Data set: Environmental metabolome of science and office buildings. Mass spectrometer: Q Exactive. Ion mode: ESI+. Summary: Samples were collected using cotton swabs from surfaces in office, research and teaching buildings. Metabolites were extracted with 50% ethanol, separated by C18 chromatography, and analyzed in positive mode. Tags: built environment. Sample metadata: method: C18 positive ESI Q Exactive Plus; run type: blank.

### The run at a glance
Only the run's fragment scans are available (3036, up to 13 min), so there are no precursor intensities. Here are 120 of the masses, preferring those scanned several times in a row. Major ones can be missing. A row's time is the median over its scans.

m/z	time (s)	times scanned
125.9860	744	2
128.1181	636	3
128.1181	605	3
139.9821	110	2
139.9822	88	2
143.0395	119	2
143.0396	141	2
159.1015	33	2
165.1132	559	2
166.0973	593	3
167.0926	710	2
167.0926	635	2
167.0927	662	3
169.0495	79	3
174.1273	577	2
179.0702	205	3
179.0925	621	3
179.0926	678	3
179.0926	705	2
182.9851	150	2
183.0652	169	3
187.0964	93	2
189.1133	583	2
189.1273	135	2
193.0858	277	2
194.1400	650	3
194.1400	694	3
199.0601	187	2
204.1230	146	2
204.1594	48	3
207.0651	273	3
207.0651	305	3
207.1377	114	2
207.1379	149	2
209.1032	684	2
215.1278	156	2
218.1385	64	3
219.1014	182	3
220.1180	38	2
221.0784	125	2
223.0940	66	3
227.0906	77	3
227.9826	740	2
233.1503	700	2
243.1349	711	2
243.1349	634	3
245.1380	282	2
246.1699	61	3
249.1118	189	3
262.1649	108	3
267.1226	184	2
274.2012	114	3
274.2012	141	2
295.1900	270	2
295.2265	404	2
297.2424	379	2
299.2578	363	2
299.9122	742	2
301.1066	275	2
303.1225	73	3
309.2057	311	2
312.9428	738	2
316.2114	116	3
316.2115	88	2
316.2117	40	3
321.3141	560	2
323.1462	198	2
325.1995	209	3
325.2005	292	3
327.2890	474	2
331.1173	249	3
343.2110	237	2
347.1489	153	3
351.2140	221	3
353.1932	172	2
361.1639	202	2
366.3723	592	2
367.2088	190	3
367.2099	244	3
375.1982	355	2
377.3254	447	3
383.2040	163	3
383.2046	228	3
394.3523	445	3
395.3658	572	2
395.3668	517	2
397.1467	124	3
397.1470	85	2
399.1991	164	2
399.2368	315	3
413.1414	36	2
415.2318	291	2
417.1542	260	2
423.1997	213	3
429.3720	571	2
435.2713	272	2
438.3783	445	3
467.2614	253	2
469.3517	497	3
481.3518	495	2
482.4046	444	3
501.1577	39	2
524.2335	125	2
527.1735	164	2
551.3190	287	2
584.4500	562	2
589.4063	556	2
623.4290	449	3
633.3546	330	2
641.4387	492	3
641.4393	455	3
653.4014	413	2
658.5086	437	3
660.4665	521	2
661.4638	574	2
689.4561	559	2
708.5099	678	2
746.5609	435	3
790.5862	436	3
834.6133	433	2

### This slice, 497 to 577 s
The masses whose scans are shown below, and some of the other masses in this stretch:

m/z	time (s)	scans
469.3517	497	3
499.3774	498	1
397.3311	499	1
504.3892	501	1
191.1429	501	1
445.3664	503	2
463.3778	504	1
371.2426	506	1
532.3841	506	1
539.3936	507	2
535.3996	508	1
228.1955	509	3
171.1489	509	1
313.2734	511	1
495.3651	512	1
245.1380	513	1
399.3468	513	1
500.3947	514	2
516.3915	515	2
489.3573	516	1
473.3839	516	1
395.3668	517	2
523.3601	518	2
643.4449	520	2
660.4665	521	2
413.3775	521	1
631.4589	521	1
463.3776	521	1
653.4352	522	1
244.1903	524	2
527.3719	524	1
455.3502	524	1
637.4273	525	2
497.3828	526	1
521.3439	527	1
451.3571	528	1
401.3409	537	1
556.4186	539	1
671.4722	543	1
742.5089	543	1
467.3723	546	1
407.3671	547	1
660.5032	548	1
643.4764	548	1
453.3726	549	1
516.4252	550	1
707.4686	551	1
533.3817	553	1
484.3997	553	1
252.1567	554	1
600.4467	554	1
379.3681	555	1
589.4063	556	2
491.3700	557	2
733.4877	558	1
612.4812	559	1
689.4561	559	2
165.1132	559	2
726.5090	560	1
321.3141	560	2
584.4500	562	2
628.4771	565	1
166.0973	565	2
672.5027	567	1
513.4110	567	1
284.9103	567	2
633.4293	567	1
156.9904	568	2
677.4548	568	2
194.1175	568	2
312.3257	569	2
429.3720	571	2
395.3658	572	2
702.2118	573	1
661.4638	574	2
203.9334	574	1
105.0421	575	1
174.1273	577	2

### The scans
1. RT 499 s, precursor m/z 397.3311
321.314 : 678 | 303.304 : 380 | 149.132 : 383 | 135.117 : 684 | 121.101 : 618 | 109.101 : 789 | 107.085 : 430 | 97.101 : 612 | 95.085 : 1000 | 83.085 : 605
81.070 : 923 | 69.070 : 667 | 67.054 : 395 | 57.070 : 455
Composition C24H45O4+; not identified further.
Assigned peaks:
321.314 C22H41O+ loss of C2H4O3
303.304 C22H39+ loss of C2H6O4
149.132 C11H17+
135.117 C10H15+
109.101 C8H13+
107.085 C8H11+
97.101 C7H13+
95.085 C7H11+
83.085 C6H11+
81.070 C6H9+
69.070 C5H9+
67.054 C5H7+
57.070 C4H9+

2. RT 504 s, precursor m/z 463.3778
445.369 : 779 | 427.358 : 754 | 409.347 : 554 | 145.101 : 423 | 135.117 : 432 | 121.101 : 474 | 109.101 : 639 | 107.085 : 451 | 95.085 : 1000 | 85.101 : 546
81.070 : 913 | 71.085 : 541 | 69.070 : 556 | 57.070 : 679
C29H51O4+; most likely C29H50O4 as [M+H]+. No structure assigned.
Chance of each structure for C29H50O4 [M+H]+:
CC(=O)C12OC(C)(CCCC(C)CCCC(C)CCCC(C)C)CCC1(O)C(=O)C(C)=C2C: 6%
CCC(CCC(C)C1CCC2C3COC(=O)C4CC(O)C(O)CC4(C)C3CCC12C)C(C)C: 5%
Alpha-Tocospiro A, CC(=O)C1(O)C(C)=C(C)C(=O)C12CCC(C)(CCCC(C)CCCC(C)CCCC(C)C)O2: 5%
none of these: 84%
Assigned peaks:
445.369 C29H49O3+ loss of H2O
427.358 C29H47O2+ loss of 2 H2O
409.347 C29H45O+ loss of 3 H2O
145.101 C11H13+
135.117 C10H15+
109.101 C8H13+
107.085 C8H11+
95.085 C7H11+
85.101 C6H13+
81.070 C6H9+
71.085 C5H11+
69.070 C5H9+
57.070 C4H9+

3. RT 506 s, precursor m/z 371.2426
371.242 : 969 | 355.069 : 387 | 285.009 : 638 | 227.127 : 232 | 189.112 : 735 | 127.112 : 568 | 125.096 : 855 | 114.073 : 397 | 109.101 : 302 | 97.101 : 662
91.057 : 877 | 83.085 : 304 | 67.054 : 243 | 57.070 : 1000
Ion formula probably C20H35O6+.
Assigned peaks:
371.242 C20H35O6+ precursor
227.127 C12H19O4+ loss of C8H16O2
189.112 C9H17O4+ loss of C11H18O2
127.112 C8H15O+
109.101 C8H13+
97.101 C7H13+
83.085 C6H11+
67.054 C5H7+
57.070 C4H9+

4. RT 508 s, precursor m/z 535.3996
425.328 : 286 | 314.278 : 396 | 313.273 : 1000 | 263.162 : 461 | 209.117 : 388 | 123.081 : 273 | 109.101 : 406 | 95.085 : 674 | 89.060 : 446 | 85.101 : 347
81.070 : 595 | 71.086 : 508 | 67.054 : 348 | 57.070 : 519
Small ions: 109.101 C8H13+, 95.085 C7H11+, 89.060 C4H9O2+, 85.101 C6H13+, 81.070 C6H9+, 71.086 C5H11+, 67.054 C5H7+, 57.070 C4H9+. Formula: undetermined. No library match.

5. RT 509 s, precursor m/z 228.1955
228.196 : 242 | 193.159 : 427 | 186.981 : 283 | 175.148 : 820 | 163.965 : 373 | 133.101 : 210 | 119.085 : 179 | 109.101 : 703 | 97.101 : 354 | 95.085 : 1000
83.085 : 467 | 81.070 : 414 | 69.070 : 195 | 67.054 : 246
Composition C13H26NO2+; not identified further.
Assigned peaks:
228.196 C13H26NO2+ precursor
193.159 C13H21O+ loss of H2O + NH3
175.148 C13H19+ loss of 2 H2O + NH3
133.101 C10H13+
119.085 C9H11+
109.101 C8H13+ loss of C5H13NO2
97.101 C7H13+ loss of C6H13NO2
95.085 C7H11+ loss of C6H15NO2
83.085 C6H11+ loss of C7H15NO2
81.070 C6H9+ loss of C7H17NO2
69.070 C5H9+ loss of C8H17NO2
67.054 C5H7+ loss of C8H19NO2

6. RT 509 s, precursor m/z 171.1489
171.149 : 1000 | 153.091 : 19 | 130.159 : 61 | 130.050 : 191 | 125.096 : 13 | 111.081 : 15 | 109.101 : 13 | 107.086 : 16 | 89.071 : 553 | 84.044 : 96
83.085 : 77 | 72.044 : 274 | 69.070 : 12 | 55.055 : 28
C9H19N2O+; most likely C9H18N2O as [M+H]+. No structure assigned.
Chance of each structure for C9H18N2O [M+H]+:
3-Cyclohexyl-1,1-dimethylurea, CN(C)C(=O)NC1CCCCC1: 14%
none of these: 86%
Assigned peaks:
171.149 C9H19N2O+ precursor
89.071 C3H9N2O+ loss of C6H10
84.044 C4H6NO+ loss of C5H13N
83.085 C6H11+ loss of C3H8N2O
72.044 C3H6NO+ loss of C6H13N
55.055 C4H7+ loss of C5H12N2O

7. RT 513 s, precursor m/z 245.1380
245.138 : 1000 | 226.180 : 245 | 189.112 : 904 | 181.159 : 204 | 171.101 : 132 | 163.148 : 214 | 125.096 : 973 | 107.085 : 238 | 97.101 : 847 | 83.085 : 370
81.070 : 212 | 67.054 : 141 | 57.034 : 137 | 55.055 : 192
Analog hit: Diethyl 2-methyl-3-oxosuccinate | CCOC(=O)C(=O)C(C)C(=O)OCC | [M+H]+ | delta +42.0470 | +C3H6. So [M+H]+ of C12H20O5. The formula is firmer than the structure.
Assigned peaks:
245.138 C12H21O5+ precursor
189.112 C9H17O4+ loss of C3H4O
171.101 C9H15O3+ loss of C3H6O2
107.085 C8H11+ loss of C4H10O5
97.101 C7H13+ loss of C5H8O5
83.085 C6H11+ loss of C6H10O5
81.070 C6H9+ loss of C6H12O5
67.054 C5H7+ loss of C7H14O5
57.034 C3H5O+ loss of C9H16O4
55.055 C4H7+ loss of C8H14O5

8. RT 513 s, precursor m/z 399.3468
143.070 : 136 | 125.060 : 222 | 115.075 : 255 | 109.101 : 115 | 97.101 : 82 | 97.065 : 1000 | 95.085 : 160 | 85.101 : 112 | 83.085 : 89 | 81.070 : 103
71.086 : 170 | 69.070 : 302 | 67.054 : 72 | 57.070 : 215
C24H47O4+; most likely C24H46O4 as [M+H]+. No structure assigned.
Assigned peaks:
143.070 C7H11O3+
125.060 C7H9O2+
115.075 C6H11O2+
109.101 C8H13+
97.101 C7H13+
97.065 C6H9O+
95.085 C7H11+
85.101 C6H13+
83.085 C6H11+
81.070 C6H9+
71.086 C5H11+
69.070 C5H9+
67.054 C5H7+
57.070 C4H9+

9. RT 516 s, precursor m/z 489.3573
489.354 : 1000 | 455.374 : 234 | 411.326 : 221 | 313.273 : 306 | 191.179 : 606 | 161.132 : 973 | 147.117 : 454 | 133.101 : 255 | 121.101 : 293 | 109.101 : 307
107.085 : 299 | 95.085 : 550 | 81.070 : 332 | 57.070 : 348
Composition C30H49O5+; not identified further.
Assigned peaks:
489.354 C30H49O5+ precursor
411.326 C28H43O2+ loss of C2H6O3
313.273 C19H37O3+ loss of C11H12O2
191.179 C14H23+
161.132 C12H17+
147.117 C11H15+
133.101 C10H13+
109.101 C8H13+
107.085 C8H11+
95.085 C7H11+
81.070 C6H9+
57.070 C4H9+

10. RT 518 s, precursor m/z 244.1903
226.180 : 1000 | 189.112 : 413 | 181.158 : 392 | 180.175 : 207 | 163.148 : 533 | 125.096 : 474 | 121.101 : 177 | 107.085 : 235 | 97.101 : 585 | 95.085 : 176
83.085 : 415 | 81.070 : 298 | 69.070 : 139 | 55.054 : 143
Composition C13H26NO3+; not identified further.
Assigned peaks:
226.180 C13H24NO2+ loss of H2O
181.158 C12H21O+ loss of CH5NO2
180.175 C12H22N+ loss of CH2O2 + H2O
163.148 C12H19+
107.085 C8H11+
97.101 C7H13+ loss of C6H13NO3
95.085 C7H11+ loss of C6H15NO3
83.085 C6H11+ loss of C7H15NO3
81.070 C6H9+ loss of C7H17NO3
69.070 C5H9+ loss of C8H17NO3
55.054 C4H7+ loss of C9H19NO3

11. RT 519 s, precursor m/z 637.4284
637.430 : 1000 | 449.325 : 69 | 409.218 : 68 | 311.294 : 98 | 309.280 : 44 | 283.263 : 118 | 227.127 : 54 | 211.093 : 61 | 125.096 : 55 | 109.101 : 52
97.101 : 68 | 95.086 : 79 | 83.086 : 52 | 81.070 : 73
C34H62NaO9+; most likely C34H62O9 as [M+Na]+. No structure assigned.
Assigned peaks:
637.430 C34H62NaO9+ precursor
409.218 C20H34NaO7+
311.294 C20H39O2+
283.263 C18H35O2+
227.127 C12H19O4+
211.093 C9H16NaO4+
109.101 C8H13+
97.101 C7H13+
95.086 C7H11+
83.086 C6H11+
81.070 C6H9+

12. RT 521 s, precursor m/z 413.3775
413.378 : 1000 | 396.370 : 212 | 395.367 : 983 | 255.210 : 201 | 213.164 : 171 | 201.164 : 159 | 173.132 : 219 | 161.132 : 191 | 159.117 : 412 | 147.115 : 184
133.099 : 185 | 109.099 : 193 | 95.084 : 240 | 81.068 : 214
Composition C29H49O+; not identified further. This scan alone may not settle the call.
Assigned peaks:
413.378 C29H49O+ precursor
395.367 C29H47+ loss of H2O
255.210 C19H27+ loss of C10H22O
213.164 C16H21+
201.164 C15H21+
173.132 C13H17+
161.132 C12H17+
159.117 C12H15+

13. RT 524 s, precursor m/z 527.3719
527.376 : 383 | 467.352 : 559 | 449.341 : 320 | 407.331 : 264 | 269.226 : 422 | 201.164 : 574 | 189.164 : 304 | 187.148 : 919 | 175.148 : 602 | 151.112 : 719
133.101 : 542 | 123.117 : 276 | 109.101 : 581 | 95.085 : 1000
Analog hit: 2a-Acetoxy-3,22-stictandione | CC(=O)OC1CC2(C)C(CCC3(C)C2CCC2C4(C)CCC(C)(C)C(=O)C4CCC23C)C(C)(C)C1=O | [M+H]+ | delta +27.9949 | +CO. Ion C33H51O5+, neutral C33H50O5. The link is tentative.
Assigned peaks:
527.376 C33H51O5+ precursor
467.352 C31H47O3+ loss of C2H4O2
449.341 C31H45O2+ loss of C2H6O3
201.164 C15H21+
189.164 C14H21+
187.148 C14H19+
175.148 C13H19+
151.112 C10H15O+
133.101 C10H13+
123.117 C9H15+
109.101 C8H13+
95.085 C7H11+

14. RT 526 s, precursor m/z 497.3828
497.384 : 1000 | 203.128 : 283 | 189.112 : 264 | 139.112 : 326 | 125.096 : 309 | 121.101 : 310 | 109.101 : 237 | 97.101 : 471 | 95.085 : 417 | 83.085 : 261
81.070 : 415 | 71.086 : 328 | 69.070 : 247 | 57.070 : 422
Level 4: C29H52O6 | [M+H]+.
Assigned peaks:
497.384 C29H53O6+ precursor
203.128 C10H19O4+
189.112 C9H17O4+
139.112 C9H15O+
109.101 C8H13+
97.101 C7H13+
95.085 C7H11+
83.085 C6H11+
81.070 C6H9+
71.086 C5H11+
69.070 C5H9+
57.070 C4H9+

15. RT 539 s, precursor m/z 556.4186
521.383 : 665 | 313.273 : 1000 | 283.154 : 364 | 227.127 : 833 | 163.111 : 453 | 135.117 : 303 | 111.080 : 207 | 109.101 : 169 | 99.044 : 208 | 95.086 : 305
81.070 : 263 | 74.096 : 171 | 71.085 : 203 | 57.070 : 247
C31H58NO7+; most likely C31H54O7 as [M+NH4]+. No structure assigned.
Assigned peaks:
521.383 C31H53O6+ loss of H2O + NH3
313.273 C19H37O3+
283.154 C15H23O5+
227.127 C12H19O4+
163.111 C11H15O+
135.117 C10H15+
111.080 C7H11O+
109.101 C8H13+
99.044 C5H7O2+
95.086 C7H11+
81.070 C6H9+
71.085 C5H11+
57.070 C4H9+

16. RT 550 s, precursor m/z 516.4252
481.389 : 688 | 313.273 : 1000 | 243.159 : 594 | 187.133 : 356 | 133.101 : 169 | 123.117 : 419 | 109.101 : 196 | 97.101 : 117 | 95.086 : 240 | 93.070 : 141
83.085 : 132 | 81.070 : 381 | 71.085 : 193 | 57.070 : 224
Ion formula probably C29H58NO6+.
Assigned peaks:
481.389 C29H53O5+ loss of H2O + NH3
313.273 C19H37O3+
243.159 C13H23O4+
187.133 C10H19O3+
133.101 C10H13+
123.117 C9H15+
109.101 C8H13+
97.101 C7H13+
95.086 C7H11+
93.070 C7H9+
83.085 C6H11+
81.070 C6H9+
71.085 C5H11+
57.070 C4H9+

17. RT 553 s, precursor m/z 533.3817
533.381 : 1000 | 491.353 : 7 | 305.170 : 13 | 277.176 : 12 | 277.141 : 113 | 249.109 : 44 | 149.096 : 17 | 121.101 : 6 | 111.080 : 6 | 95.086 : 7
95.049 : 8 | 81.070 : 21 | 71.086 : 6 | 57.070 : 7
C30H54NaO6+; most likely C30H54O6 as [M+Na]+. No structure assigned.
Assigned peaks:
533.381 C30H54NaO6+ precursor
277.141 C14H22NaO4+
249.109 C12H18NaO4+
149.096 C10H13O+
111.080 C7H11O+
95.086 C7H11+
95.049 C6H7O+
81.070 C6H9+
71.086 C5H11+
57.070 C4H9+

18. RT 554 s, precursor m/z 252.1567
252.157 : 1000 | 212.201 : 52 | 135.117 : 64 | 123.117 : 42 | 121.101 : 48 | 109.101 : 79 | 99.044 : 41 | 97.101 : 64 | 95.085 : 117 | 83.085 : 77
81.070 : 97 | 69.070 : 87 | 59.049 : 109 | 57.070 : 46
Small ions: 123.117 C9H15+, 109.101 C8H13+, 99.044 C5H7O2+, 97.101 C7H13+, 95.085 C7H11+, 83.085 C6H11+, 81.070 C6H9+, 69.070 C5H9+, 59.049 C3H7O+, 57.070 C4H9+. Formula candidates: C12H23NNaO3+, score 0.09. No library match.

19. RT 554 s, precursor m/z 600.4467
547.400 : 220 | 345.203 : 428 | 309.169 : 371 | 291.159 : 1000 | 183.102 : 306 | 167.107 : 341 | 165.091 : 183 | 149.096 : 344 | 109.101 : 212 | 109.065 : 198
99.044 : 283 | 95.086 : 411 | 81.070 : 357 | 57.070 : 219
C33H62NO8+; most likely C33H58O8 as [M+NH4]+. No structure assigned.
Assigned peaks:
547.400 C33H55O6+ loss of 2 H2O + NH3
309.169 C17H25O5+
291.159 C17H23O4+
183.102 C10H15O3+
167.107 C10H15O2+
165.091 C10H13O2+
149.096 C10H13O+
109.101 C8H13+
109.065 C7H9O+
99.044 C5H7O2+
95.086 C7H11+
81.070 C6H9+
57.070 C4H9+

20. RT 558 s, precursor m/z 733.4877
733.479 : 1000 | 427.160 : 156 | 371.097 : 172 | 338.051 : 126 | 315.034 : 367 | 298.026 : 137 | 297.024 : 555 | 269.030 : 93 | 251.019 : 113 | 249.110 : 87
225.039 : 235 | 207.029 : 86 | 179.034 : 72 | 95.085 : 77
Small ions: 95.085 C7H11+. Formula: undetermined. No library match.

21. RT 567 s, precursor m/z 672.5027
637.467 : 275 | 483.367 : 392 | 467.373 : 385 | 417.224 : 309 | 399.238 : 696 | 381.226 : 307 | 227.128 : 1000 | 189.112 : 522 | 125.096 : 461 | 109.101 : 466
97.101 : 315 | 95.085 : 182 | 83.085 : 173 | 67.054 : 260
Ion formula probably C37H70NO9+.
Assigned peaks:
637.467 C37H65O8+ loss of H2O + NH3
483.367 C28H51O6+ loss of C9H19NO3
467.373 C28H51O5+
399.238 C21H35O7+
227.128 C12H19O4+
189.112 C9H17O4+
109.101 C8H13+
97.101 C7H13+
95.085 C7H11+
83.085 C6H11+
67.054 C5H7+

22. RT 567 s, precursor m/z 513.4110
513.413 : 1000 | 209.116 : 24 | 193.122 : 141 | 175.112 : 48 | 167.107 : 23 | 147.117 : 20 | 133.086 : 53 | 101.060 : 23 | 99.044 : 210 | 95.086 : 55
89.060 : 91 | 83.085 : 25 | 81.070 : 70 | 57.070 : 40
Ion formula probably C28H58NaO6+. Another ion of the same compound would help confirm this.
Assigned peaks:
513.413 C28H58NaO6+ precursor
193.122 C12H17O2+
175.112 C12H15O+
167.107 C10H15O2+
147.117 C11H15+
101.060 C5H9O2+
99.044 C5H7O2+
95.086 C7H11+
83.085 C6H11+
81.070 C6H9+
57.070 C4H9+

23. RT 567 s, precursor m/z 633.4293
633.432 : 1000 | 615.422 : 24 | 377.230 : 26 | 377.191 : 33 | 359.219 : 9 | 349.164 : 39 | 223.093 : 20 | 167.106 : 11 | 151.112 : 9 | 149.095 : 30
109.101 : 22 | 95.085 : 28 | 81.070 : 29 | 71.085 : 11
Small ions: 151.112 C10H15O+, 109.101 C8H13+, 95.085 C7H11+, 81.070 C6H9+, 71.085 C5H11+. Formula: undetermined. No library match.

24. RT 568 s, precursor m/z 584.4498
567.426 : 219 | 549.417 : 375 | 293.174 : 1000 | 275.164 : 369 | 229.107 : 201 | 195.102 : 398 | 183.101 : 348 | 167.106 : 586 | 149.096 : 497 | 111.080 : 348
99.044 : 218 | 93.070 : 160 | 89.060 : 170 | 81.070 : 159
Ion formula probably C33H62NO7+.
Assigned peaks:
567.426 C33H59O7+ loss of NH3
293.174 C17H25O4+
275.164 C17H23O3+
229.107 C11H17O5+
195.102 C11H15O3+
183.101 C10H15O3+
167.106 C10H15O2+
149.096 C10H13O+
111.080 C7H11O+
99.044 C5H7O2+
93.070 C7H9+
81.070 C6H9+

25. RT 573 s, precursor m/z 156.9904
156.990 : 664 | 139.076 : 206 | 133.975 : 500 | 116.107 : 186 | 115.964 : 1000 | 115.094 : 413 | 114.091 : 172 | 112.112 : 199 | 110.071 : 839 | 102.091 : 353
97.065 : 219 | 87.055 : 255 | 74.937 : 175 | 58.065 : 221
Formula: undetermined. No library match.

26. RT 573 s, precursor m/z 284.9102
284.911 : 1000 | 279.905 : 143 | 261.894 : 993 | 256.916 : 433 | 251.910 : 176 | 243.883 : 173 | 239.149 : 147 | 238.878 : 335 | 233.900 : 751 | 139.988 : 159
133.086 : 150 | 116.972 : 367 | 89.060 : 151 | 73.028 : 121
Reads as inorganic or metal-containing ion.

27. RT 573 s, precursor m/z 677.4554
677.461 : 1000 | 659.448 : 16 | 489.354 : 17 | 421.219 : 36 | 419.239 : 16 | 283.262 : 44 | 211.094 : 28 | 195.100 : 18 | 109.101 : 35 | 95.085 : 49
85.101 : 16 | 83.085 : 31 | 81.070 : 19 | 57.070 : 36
Small ions: 109.101 C8H13+, 95.085 C7H11+, 85.101 C6H13+, 83.085 C6H11+, 81.070 C6H9+, 57.070 C4H9+. Formula: undetermined. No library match.

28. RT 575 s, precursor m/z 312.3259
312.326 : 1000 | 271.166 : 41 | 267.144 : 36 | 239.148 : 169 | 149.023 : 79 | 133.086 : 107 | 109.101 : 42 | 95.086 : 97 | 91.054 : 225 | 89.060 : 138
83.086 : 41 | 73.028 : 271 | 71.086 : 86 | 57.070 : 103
Composition C20H42NO+; not identified further.

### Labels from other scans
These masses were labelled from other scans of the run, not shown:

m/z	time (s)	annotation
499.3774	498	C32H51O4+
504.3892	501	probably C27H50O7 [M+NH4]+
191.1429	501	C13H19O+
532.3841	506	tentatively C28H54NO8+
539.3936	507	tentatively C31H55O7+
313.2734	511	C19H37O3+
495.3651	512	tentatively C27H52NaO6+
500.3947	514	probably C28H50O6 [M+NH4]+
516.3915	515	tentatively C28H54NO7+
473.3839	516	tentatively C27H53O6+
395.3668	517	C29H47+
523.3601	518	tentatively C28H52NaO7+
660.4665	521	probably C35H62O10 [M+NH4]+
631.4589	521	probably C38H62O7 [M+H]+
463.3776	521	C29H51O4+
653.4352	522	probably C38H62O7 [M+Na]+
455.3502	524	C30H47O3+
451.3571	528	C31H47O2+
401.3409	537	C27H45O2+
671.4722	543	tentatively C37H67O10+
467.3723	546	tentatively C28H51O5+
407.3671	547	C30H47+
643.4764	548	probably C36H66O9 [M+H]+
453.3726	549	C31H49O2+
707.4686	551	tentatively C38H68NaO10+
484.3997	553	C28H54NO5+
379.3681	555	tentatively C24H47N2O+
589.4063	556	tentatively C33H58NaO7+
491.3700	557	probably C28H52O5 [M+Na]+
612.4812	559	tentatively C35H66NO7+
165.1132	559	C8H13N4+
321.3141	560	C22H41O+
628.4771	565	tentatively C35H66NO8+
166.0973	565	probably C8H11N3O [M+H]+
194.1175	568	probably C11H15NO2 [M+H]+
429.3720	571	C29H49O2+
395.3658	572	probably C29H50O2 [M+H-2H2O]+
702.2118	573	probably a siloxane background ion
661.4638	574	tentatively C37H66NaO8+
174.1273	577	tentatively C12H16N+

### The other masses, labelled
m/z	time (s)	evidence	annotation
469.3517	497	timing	probably [M+H-H2O]+ of the molecule that gives 504.3892 (C27H50O7)
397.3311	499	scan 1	C24H45O4+
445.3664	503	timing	probably [M+H-H2O]+ of the molecule that gives 463.3778 (C29H50O4)
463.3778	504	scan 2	probably C29H50O4 [M+H]+
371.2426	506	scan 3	tentatively C20H35O6+
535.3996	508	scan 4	unassigned
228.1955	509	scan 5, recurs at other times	C13H26NO2+ (perhaps background, or a peak's tail)
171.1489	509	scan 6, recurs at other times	probably C9H18N2O [M+H]+ (perhaps background, or a peak's tail)
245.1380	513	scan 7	probably C12H20O5 [M+H]+
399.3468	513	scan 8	probably C24H46O4 [M+H]+
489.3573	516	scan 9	C30H49O5+
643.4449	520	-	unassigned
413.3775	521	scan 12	probably C29H49O+
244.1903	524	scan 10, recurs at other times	C13H26NO3+ (perhaps background, or a peak's tail)
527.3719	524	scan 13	probably C33H50O5 [M+H]+
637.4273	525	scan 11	probably C34H62O9 [M+Na]+
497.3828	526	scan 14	probably C29H52O6 [M+H]+
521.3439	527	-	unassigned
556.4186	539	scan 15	probably C31H54O7 [M+NH4]+
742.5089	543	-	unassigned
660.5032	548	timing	probably [M+NH4]+ of the molecule that gives 643.4764 (C36H66O9)
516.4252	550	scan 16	tentatively C29H58NO6+
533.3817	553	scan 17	probably C30H54O6 [M+Na]+
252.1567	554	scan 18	unassigned
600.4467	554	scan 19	probably C33H58O8 [M+NH4]+
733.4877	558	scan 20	unassigned
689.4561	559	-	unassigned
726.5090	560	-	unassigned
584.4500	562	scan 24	tentatively C33H62NO7+
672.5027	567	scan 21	tentatively C37H70NO9+
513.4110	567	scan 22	tentatively C28H58NaO6+
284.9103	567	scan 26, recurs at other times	probably an inorganic or metal-containing ion (perhaps background, or a peak's tail)
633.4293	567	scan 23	unassigned
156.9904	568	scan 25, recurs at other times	unassigned (perhaps background, or a peak's tail)
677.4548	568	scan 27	unassigned
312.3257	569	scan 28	probably C20H42NO+
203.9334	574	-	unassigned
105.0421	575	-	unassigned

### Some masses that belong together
- At 501 s, 2 masses probably come from one molecule, C27H50O7: 504.3892 [M+NH4]+ and 469.3517 [M+H-H2O]+.
- At 504 s, 2 masses probably come from one molecule, C29H50O4: 463.3778 [M+H]+ and 445.3664 [M+H-H2O]+.
- At 548 s, 2 masses probably come from one molecule, C36H66O9: 643.4764 [M+H]+ and 660.5032 [M+NH4]+.